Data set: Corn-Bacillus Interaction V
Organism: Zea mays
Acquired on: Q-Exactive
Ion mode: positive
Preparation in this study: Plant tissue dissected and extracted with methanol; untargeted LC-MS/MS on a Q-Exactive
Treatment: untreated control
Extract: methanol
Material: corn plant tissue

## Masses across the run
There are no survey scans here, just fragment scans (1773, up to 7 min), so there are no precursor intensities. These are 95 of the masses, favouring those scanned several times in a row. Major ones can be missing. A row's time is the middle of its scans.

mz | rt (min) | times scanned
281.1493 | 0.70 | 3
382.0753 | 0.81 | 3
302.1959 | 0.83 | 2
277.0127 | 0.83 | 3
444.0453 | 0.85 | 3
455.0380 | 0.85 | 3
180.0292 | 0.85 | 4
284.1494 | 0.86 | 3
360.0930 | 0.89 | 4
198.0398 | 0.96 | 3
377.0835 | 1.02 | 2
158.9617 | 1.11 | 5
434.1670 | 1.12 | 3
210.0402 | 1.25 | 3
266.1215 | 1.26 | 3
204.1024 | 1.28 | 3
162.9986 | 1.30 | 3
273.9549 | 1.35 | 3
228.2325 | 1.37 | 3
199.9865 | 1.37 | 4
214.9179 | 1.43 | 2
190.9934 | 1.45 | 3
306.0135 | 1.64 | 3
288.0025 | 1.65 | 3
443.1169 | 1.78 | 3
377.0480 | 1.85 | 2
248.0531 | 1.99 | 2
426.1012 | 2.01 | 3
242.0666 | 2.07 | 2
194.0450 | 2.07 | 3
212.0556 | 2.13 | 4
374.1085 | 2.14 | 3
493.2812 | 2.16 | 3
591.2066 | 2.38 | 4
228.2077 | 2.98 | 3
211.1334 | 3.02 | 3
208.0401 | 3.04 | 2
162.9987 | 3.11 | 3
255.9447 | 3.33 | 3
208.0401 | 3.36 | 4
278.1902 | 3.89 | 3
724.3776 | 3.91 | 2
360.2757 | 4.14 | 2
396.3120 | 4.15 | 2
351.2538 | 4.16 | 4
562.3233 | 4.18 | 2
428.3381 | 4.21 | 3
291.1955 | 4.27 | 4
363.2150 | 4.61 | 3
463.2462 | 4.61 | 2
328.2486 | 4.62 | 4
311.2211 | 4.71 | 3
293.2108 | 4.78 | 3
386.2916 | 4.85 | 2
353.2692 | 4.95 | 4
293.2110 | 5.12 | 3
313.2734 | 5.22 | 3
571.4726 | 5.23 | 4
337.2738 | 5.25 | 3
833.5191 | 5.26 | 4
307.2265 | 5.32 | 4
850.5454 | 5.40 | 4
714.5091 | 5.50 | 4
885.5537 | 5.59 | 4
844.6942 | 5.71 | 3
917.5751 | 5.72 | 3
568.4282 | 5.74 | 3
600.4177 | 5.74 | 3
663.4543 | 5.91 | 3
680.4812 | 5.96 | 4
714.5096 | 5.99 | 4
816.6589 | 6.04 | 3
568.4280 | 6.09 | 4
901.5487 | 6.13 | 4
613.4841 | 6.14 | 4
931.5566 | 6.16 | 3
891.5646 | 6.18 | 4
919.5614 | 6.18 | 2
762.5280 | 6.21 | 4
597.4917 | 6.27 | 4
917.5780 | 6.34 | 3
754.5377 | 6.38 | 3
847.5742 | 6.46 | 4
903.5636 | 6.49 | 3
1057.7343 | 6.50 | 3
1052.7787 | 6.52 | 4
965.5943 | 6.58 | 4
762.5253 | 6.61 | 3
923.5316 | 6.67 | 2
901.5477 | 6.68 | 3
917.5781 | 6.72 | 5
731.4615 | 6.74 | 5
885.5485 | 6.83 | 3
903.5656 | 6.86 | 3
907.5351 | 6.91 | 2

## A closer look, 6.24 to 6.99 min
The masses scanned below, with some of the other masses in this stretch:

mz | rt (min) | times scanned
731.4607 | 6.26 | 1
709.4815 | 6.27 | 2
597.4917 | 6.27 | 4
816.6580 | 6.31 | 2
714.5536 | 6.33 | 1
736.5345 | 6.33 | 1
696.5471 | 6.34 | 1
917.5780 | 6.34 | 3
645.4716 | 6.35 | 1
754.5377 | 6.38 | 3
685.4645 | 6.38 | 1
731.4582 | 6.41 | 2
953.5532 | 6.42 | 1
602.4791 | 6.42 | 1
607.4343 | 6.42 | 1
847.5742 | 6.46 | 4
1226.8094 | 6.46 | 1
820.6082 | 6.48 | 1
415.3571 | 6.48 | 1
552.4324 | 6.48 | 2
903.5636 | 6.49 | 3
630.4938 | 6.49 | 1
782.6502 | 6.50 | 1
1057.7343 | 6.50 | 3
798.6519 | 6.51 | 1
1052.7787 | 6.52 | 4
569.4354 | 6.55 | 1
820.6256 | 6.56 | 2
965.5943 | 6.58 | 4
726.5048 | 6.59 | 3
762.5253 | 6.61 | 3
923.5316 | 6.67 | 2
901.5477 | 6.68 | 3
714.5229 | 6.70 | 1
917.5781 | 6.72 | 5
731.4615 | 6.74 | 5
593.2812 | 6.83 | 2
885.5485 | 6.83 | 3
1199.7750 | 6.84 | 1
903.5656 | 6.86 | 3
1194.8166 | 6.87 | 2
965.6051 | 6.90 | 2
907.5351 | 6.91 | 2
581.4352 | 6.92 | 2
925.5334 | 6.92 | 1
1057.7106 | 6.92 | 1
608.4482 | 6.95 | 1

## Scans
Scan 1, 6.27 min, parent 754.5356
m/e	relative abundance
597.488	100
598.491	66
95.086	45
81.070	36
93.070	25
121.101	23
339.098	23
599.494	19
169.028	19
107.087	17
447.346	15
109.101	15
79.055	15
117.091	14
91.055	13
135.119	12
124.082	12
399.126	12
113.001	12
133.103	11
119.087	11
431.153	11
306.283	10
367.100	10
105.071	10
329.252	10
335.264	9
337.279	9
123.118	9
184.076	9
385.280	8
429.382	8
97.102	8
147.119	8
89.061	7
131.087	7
Best ion formula, uncertain: C42H77NO8P+.
Fragment ions:
  79.055: C6H7+
  81.070: C6H9+
  91.055: C7H7+
  93.070: C7H9+
  95.086: C7H11+
  97.102: C7H13+
  109.101: C8H13+
  117.091: C6H13O2+
  121.101: C9H13+
  184.076: C12H10NO+
  339.098: C16H20O6P+
  447.346: C28H47O4+

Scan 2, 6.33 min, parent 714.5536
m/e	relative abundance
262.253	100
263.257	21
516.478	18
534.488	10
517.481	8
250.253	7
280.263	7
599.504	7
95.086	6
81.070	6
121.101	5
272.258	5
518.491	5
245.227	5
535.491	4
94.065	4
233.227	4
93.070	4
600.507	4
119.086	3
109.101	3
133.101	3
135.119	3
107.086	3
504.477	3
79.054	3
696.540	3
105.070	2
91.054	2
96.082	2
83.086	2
Tentatively the lipid HexCer 34:2;O3 (C40H75NO9, [M+H]+).
Fragment ions:
  81.070: C6H9+
  94.065: C6H8N+
  95.086: C7H11+
  121.101: C9H13+
  245.227: C18H29+
  250.253: C17H32N+
  262.253: C18H32N+
  272.258: C16H34NO2+
  280.263: C18H34NO+
  516.478: C34H62NO2+
  518.491: C34H64NO2+
  534.488: C34H64NO3+
  599.504: C39H67O4+

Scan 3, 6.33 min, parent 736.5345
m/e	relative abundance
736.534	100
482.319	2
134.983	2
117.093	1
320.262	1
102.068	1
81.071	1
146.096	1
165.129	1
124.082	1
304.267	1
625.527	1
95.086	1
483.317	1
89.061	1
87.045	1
Comes out with scan 2, and together they fit one molecule, C40H75NO9, as [M+H]+ there and [M+Na]+ here. So this ion is probably C40H75NNaO9+.

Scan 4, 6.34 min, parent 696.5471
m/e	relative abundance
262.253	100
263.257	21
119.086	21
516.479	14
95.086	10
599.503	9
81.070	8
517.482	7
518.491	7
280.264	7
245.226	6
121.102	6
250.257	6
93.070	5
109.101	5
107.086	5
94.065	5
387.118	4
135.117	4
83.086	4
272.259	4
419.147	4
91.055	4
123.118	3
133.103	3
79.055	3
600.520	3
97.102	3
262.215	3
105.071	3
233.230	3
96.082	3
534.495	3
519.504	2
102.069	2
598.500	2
Tentatively the lipid HexCer 34:3;O2 (C40H73NO8, [M+H]+).
Fragment ions:
  81.070: C6H9+
  93.070: C7H9+
  94.065: C6H8N+
  95.086: C7H11+
  107.086: C8H11+
  109.101: C8H13+
  119.086: C9H11+
  121.102: C9H13+
  245.226: C18H29+
  262.253: C18H32N+
  280.264: C18H34NO+
  516.479: C34H62NO2+
  517.482: C31H65O5+
  518.491: C34H64NO2+
  599.503: C39H67O4+

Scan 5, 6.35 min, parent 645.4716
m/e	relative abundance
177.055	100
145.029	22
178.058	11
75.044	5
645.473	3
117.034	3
Best ion formula, uncertain: C39H65O7+.
Fragment ions:
  75.044: C3H7O2+
  145.029: C9H5O2+
  177.055: C10H9O3+
  645.473: C39H65O7+ precursor

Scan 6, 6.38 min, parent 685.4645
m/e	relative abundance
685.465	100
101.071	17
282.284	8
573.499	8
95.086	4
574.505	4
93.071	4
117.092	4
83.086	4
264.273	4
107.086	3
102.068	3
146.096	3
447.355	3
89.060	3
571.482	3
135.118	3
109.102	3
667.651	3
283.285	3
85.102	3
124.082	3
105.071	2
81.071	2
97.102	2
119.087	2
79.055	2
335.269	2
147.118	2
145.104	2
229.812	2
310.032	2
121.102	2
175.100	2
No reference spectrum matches. No formula scored well. By mass alone: 135.118 C10H15+, 121.102 C9H13+, 117.092 C6H13O2+, 109.102 C8H13+, 107.086 C8H11+, 105.071 C8H9+, 101.071 C4H9N2O+, 97.102 C7H13+, 95.086 C7H11+, 93.071 C7H9+, 89.060 C4H9O2+, 85.102 C6H13+, 83.086 C6H11+, 81.071 C6H9+, 79.055 C6H7+.

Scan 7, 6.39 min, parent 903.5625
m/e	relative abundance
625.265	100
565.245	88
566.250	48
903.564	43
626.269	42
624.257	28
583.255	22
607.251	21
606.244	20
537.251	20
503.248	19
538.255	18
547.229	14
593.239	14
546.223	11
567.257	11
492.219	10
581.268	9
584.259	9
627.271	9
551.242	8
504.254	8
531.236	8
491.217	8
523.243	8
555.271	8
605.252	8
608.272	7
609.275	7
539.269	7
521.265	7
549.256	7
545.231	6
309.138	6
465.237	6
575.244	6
Best ion formula, uncertain: C55H75N4O7+.
Fragment ions:
  309.138: C22H17N2+
  491.217: C28H31N2O6+
  492.219: C32H30NO4+
  503.248: C25H35N4O7+
  521.265: C30H37N2O6+
  523.243: C29H35N2O7+
  531.236: C32H35O7+
  537.251: C32H33N4O4+
  538.255: C29H36N3O7+
  539.269: C37H35N2O2+
  546.223: C30H32N3O7+
  547.229: C30H33N3O7+•
  551.242: C35H35O6+
  565.245: C33H33N4O5+
  566.250: C33H34N4O5+•
  575.244: C37H35O6+
  581.268: C35H37N2O6+
  583.255: C33H35N4O6+
  593.239: C34H33N4O6+
  605.252: C38H37O7+
  624.257: C35H36N4O7+•
  625.265: C35H37N4O7+
  903.564: C55H75N4O7+ precursor
Ranked candidates for C55H74N4O7 [M+H]+:
  C=Cc1c(C)c2cc3nc(c4c5nc(cc6[nH]c(cc1[nH]2)c(C)c6CC)C(C)=C5C(=O)OC4(O)C(=O)OC)C(CCC(=O)OCC=C(C)CCCC(C)CCCC(C)CCCC(C)C)C3C, p=0.08
  CCC1=C(CO)c2cc3[nH]c(cc4nc(c5c6[nH]c(cc1n2)c(C)c6C(=O)C5C(=O)OC)C(CCC(=O)OCC=C(C)CCCC(C)CCCC(C)CCCC(C)C)C4C)c(C)c3C1CO1 (in silico), p=0.03
  other, p=0.89

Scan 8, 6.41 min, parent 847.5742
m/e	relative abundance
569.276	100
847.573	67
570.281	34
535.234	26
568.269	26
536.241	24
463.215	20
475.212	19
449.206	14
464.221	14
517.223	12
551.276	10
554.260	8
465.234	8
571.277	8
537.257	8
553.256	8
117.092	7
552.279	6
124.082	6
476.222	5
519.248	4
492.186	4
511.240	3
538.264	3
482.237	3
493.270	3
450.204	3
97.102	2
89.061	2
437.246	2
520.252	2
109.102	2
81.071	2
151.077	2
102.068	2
Best ion formula, uncertain: C53H75N4O5+.
Fragment ions:
  449.206: C26H29N2O5+
  465.234: C34H29N2+
  475.212: C30H27N4O2+
  476.222: C32H30NO3+
  517.223: C34H31NO4+•
  535.234: C32H31N4O4+
  536.241: C34H34NO5+
  568.269: C33H36N4O5+•
  569.276: C33H37N4O5+
  847.573: C53H75N4O5+ precursor

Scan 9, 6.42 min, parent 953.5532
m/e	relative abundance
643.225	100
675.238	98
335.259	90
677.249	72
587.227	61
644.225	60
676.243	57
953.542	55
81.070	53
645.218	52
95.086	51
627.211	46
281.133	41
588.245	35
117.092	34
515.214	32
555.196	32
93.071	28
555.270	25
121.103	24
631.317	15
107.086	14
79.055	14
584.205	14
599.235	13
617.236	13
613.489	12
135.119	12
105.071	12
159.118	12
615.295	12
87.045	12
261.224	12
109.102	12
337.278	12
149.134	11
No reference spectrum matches. No formula scored well. By mass alone: 109.102 C8H13+, 107.086 C8H11+, 105.071 C8H9+, 95.086 C7H11+, 93.071 C7H9+, 87.045 C4H7O2+, 81.070 C6H9+, 79.055 C6H7+.

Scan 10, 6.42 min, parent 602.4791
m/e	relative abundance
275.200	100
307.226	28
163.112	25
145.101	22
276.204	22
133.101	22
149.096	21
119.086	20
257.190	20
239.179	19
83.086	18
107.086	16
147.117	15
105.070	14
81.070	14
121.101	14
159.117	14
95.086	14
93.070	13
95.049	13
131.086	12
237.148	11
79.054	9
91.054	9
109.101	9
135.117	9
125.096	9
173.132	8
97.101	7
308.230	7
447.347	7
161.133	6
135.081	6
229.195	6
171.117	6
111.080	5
Best ion formula, uncertain: C37H64NO5+.
Fragment ions:
  79.054: C6H7+
  81.070: C6H9+
  83.086: C6H11+
  91.054: C7H7+
  93.070: C7H9+
  95.049: C6H7O+
  95.086: C7H11+
  97.101: C7H13+
  105.070: C8H9+
  107.086: C8H11+
  109.101: C8H13+
  111.080: C7H11O+
  119.086: C9H11+
  121.101: C9H13+
  125.096: C8H13O+
  131.086: C10H11+
  133.101: C10H13+
  135.081: C9H11O+
  135.117: C10H15+
  145.101: C11H13+
  147.117: C11H15+
  149.096: C10H13O+
  159.117: C12H15+
  161.133: C12H17+
  163.112: C11H15O+
  171.117: C13H15+
  173.132: C13H17+
  229.195: C17H25+
  237.148: C14H21O3+
  239.179: C18H23+
  257.190: C18H25O+
  275.200: C18H27O2+
  307.226: C19H31O3+
  447.347: C28H47O4+

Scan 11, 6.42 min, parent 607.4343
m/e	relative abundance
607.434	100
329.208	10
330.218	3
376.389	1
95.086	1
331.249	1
Best ion formula, uncertain: C37H60NaO5+.
Fragment ions:
  95.086: C7H11+
  329.208: C19H30NaO3+
  331.249: C18H35O5+
  607.434: C37H60NaO5+ precursor

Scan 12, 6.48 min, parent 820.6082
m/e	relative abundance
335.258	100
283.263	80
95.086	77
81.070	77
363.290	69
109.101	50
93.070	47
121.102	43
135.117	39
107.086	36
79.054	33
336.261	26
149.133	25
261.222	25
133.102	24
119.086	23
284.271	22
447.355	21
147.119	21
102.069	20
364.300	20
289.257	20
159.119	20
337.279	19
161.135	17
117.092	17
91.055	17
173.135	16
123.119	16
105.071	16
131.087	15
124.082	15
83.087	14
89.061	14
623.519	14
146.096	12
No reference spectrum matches. No formula scored well. By mass alone: 149.133 C11H17+, 146.096 C10H12N+, 135.117 C10H15+, 133.102 C10H13+, 121.102 C9H13+, 119.086 C9H11+, 109.101 C8H13+, 107.086 C8H11+, 95.086 C7H11+, 93.070 C7H9+, 91.055 C7H7+, 81.070 C6H9+, 79.054 C6H7+.

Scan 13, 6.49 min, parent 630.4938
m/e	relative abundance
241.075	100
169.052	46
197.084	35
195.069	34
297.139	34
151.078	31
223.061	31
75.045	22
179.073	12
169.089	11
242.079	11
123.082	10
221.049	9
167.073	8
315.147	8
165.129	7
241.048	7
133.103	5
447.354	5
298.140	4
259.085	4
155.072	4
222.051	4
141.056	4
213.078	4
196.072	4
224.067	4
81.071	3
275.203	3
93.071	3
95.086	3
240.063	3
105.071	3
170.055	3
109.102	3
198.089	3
Best ion formula, uncertain: C35H68NO8+.

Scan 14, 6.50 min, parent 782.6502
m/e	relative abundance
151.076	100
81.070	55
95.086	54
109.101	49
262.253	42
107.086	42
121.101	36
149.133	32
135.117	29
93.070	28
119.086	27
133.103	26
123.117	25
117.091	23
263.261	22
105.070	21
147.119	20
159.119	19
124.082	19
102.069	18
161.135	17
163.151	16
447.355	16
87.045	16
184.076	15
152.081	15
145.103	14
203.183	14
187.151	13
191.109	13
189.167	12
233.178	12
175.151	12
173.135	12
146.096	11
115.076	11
Best ion formula, uncertain: C53H84NO3+.
Fragment ions:
  81.070: C6H9+
  93.070: C7H9+
  95.086: C7H11+
  105.070: C8H9+
  107.086: C8H11+
  109.101: C8H13+
  115.076: C6H11O2+
  117.091: C6H13O2+
  119.086: C9H11+
  121.101: C9H13+
  123.117: C9H15+
  135.117: C10H15+
  149.133: C11H17+
  151.076: C9H11O2+
  184.076: C12H10NO+
  233.178: C15H23NO+•
  262.253: C18H32N+

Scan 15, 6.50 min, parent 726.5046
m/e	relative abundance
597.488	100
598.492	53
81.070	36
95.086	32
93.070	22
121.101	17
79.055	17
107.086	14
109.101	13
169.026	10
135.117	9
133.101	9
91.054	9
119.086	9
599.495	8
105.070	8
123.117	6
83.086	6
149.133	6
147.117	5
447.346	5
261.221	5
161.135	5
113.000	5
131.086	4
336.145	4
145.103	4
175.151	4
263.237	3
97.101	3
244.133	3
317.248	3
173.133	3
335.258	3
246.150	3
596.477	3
Tentatively CCC=CCC=CCC=CCCCCCCCC(=O)OC(COC(=O)CCCCCCCC=CCC=CCCCCC)COP(=O)(O)OC or a related isomer (C40H69O8P, [M+NH4]+).
Fragment ions:
  79.055: C6H7+
  81.070: C6H9+
  83.086: C6H11+
  91.054: C7H7+
  93.070: C7H9+
  95.086: C7H11+
  105.070: C8H9+
  107.086: C8H11+
  109.101: C8H13+
  113.000: CH6O4P+
  119.086: C9H11+
  121.101: C9H13+
  123.117: C9H15+
  131.086: C10H11+
  133.101: C10H13+
  135.117: C10H15+
  147.117: C11H15+
  149.133: C11H17+
  169.026: C4H10O5P+
  261.221: C18H29O+
  447.346: C28H47O4+

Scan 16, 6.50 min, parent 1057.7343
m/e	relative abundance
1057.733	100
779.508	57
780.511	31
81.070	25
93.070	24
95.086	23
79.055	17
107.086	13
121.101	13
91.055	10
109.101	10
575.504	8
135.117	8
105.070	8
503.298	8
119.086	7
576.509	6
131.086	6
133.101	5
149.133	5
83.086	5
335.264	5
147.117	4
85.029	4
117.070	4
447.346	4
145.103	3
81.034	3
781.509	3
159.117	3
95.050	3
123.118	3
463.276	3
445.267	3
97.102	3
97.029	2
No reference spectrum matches. No formula scored well. By mass alone: 159.117 C12H15+, 149.133 C11H17+, 147.117 C11H15+, 135.117 C10H15+, 133.101 C10H13+, 131.086 C10H11+, 121.101 C9H13+, 119.086 C9H11+, 117.070 C9H9+, 109.101 C8H13+, 107.086 C8H11+, 105.070 C8H9+, 95.086 C7H11+, 95.050 C6H7O+, 93.070 C7H9+, 91.055 C7H7+, 85.029 C4H5O2+, 83.086 C6H11+, 81.070 C6H9+, 81.034 C5H5O+, 79.055 C6H7+.

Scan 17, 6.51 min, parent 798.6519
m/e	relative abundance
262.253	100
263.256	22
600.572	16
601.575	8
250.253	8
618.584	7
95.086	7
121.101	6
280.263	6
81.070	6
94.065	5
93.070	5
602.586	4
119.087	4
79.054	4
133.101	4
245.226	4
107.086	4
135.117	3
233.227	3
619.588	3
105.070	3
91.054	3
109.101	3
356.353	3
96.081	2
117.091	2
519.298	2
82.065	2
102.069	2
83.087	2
Tentatively the lipid HexCer 40:2;O3 (C46H87NO9, [M+H]+).
Fragment ions:
  81.070: C6H9+
  93.070: C7H9+
  94.065: C6H8N+
  95.086: C7H11+
  121.101: C9H13+
  250.253: C17H32N+
  262.253: C18H32N+
  280.263: C18H34NO+
  600.572: C40H74NO2+
  601.575: C37H77O5+
  602.586: C40H76NO2+
  618.584: C40H76NO3+

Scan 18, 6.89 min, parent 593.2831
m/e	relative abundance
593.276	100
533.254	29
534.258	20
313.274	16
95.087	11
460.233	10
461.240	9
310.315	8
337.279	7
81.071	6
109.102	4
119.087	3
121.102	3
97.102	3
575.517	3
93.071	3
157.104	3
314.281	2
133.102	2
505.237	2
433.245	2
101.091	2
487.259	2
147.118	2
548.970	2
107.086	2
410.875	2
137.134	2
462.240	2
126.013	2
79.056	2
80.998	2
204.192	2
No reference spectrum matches. No formula scored well. Losses from the precursor: C5H8O4 to 461.240. By mass alone: 109.102 C8H13+, 107.086 C8H11+, 97.102 C7H13+, 93.071 C7H9+, 81.071 C6H9+.

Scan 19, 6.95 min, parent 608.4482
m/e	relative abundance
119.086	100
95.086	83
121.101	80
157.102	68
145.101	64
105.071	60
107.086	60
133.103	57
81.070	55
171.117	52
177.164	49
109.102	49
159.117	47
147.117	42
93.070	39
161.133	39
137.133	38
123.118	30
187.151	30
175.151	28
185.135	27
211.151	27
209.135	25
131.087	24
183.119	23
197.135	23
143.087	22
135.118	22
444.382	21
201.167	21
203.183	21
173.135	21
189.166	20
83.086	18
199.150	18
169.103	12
Best ion formula, uncertain: C42H58NO2+. Another ion of the same compound would help confirm this.
Fragment ions:
  81.070: C6H9+
  83.086: C6H11+
  93.070: C7H9+
  95.086: C7H11+
  107.086: C8H11+
  109.102: C8H13+
  119.086: C9H11+
  121.101: C9H13+
  137.133: C10H17+
  145.101: C11H13+
  147.117: C11H15+
  157.102: C12H13+
  159.117: C12H15+
  161.133: C12H17+
  171.117: C13H15+
  177.164: C13H21+
  444.382: C29H50NO2+

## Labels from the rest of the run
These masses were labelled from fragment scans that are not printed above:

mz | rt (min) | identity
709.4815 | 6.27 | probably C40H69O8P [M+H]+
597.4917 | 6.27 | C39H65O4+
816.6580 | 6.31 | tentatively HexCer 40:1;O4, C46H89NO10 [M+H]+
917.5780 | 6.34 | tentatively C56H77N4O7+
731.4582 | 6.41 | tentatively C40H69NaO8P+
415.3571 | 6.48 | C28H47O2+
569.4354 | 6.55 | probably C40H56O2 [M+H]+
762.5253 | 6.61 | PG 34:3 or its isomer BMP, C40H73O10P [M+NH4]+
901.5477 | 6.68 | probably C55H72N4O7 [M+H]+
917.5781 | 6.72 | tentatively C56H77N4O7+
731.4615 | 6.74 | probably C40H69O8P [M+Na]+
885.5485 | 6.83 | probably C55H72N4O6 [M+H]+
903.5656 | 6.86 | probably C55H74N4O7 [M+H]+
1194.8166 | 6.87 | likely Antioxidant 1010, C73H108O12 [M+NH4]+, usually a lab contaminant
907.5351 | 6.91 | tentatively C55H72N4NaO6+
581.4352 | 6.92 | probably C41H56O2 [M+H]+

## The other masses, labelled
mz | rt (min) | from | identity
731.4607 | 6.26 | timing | probably [M+Na]+ of the molecule that gives 709.4815 (C40H69O8P)
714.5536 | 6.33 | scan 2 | tentatively HexCer 34:2;O3, C40H75NO9 [M+H]+
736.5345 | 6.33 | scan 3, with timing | probably [M+Na]+ of the molecule that gives 714.5536 (tentatively HexCer 34:2;O3)
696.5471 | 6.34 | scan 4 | tentatively HexCer 34:3;O2, C40H73NO8 [M+H]+
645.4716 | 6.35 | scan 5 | tentatively C39H65O7+
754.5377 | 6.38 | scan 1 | tentatively C42H77NO8P+
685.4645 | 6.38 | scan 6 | no label
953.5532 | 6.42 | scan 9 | no label
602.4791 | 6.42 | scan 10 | tentatively C37H64NO5+
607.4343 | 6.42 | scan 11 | tentatively C37H60NaO5+
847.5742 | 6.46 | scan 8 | tentatively C53H75N4O5+
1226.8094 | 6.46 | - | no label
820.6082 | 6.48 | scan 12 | no label
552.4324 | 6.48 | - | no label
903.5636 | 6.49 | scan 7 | tentatively C55H75N4O7+
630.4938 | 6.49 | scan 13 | tentatively C35H68NO8+
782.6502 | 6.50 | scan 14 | tentatively C53H84NO3+
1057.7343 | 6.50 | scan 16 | no label
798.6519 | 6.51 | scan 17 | tentatively HexCer 40:2;O3, C46H87NO9 [M+H]+
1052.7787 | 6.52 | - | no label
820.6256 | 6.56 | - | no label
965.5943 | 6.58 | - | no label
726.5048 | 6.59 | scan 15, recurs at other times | tentatively CCC=CCC=CCC=CCCCCCCCC(=O)OC(COC(=O)CCCCCCCC=CCC=CCCCCC)COP(=O)(O)OC or an isomer, C40H69O8P [M+NH4]+ (perhaps background, or a peak's tail)
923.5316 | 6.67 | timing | probably [M+Na]+ of the molecule that gives 901.5477 (C55H72N4O7)
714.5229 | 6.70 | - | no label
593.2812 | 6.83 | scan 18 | no label
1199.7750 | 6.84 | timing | probably [M+Na]+ of the molecule that gives 1194.8166 (likely Antioxidant 1010), usually a lab contaminant
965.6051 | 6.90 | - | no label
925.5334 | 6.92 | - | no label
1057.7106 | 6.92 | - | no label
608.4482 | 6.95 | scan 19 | tentatively C42H58NO2+

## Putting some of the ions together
- At 6.27 min, 2 masses probably come from one molecule, C40H69O8P: 709.4815 [M+H]+ and 731.4607 [M+Na]+.
- At 6.33 min, 2 masses probably come from one molecule, tentatively HexCer 34:2;O3 (C40H75NO9): 714.5536 [M+H]+ and 736.5345 [M+Na]+.
- At 6.68 min, 2 masses probably come from one molecule, C55H72N4O7: 901.5477 [M+H]+ and 923.5316 [M+Na]+.
- At 6.87 min, 2 masses probably come from one molecule, likely Antioxidant 1010 (C73H108O12), usually a lab contaminant: 1194.8166 [M+NH4]+ and 1199.7750 [M+Na]+.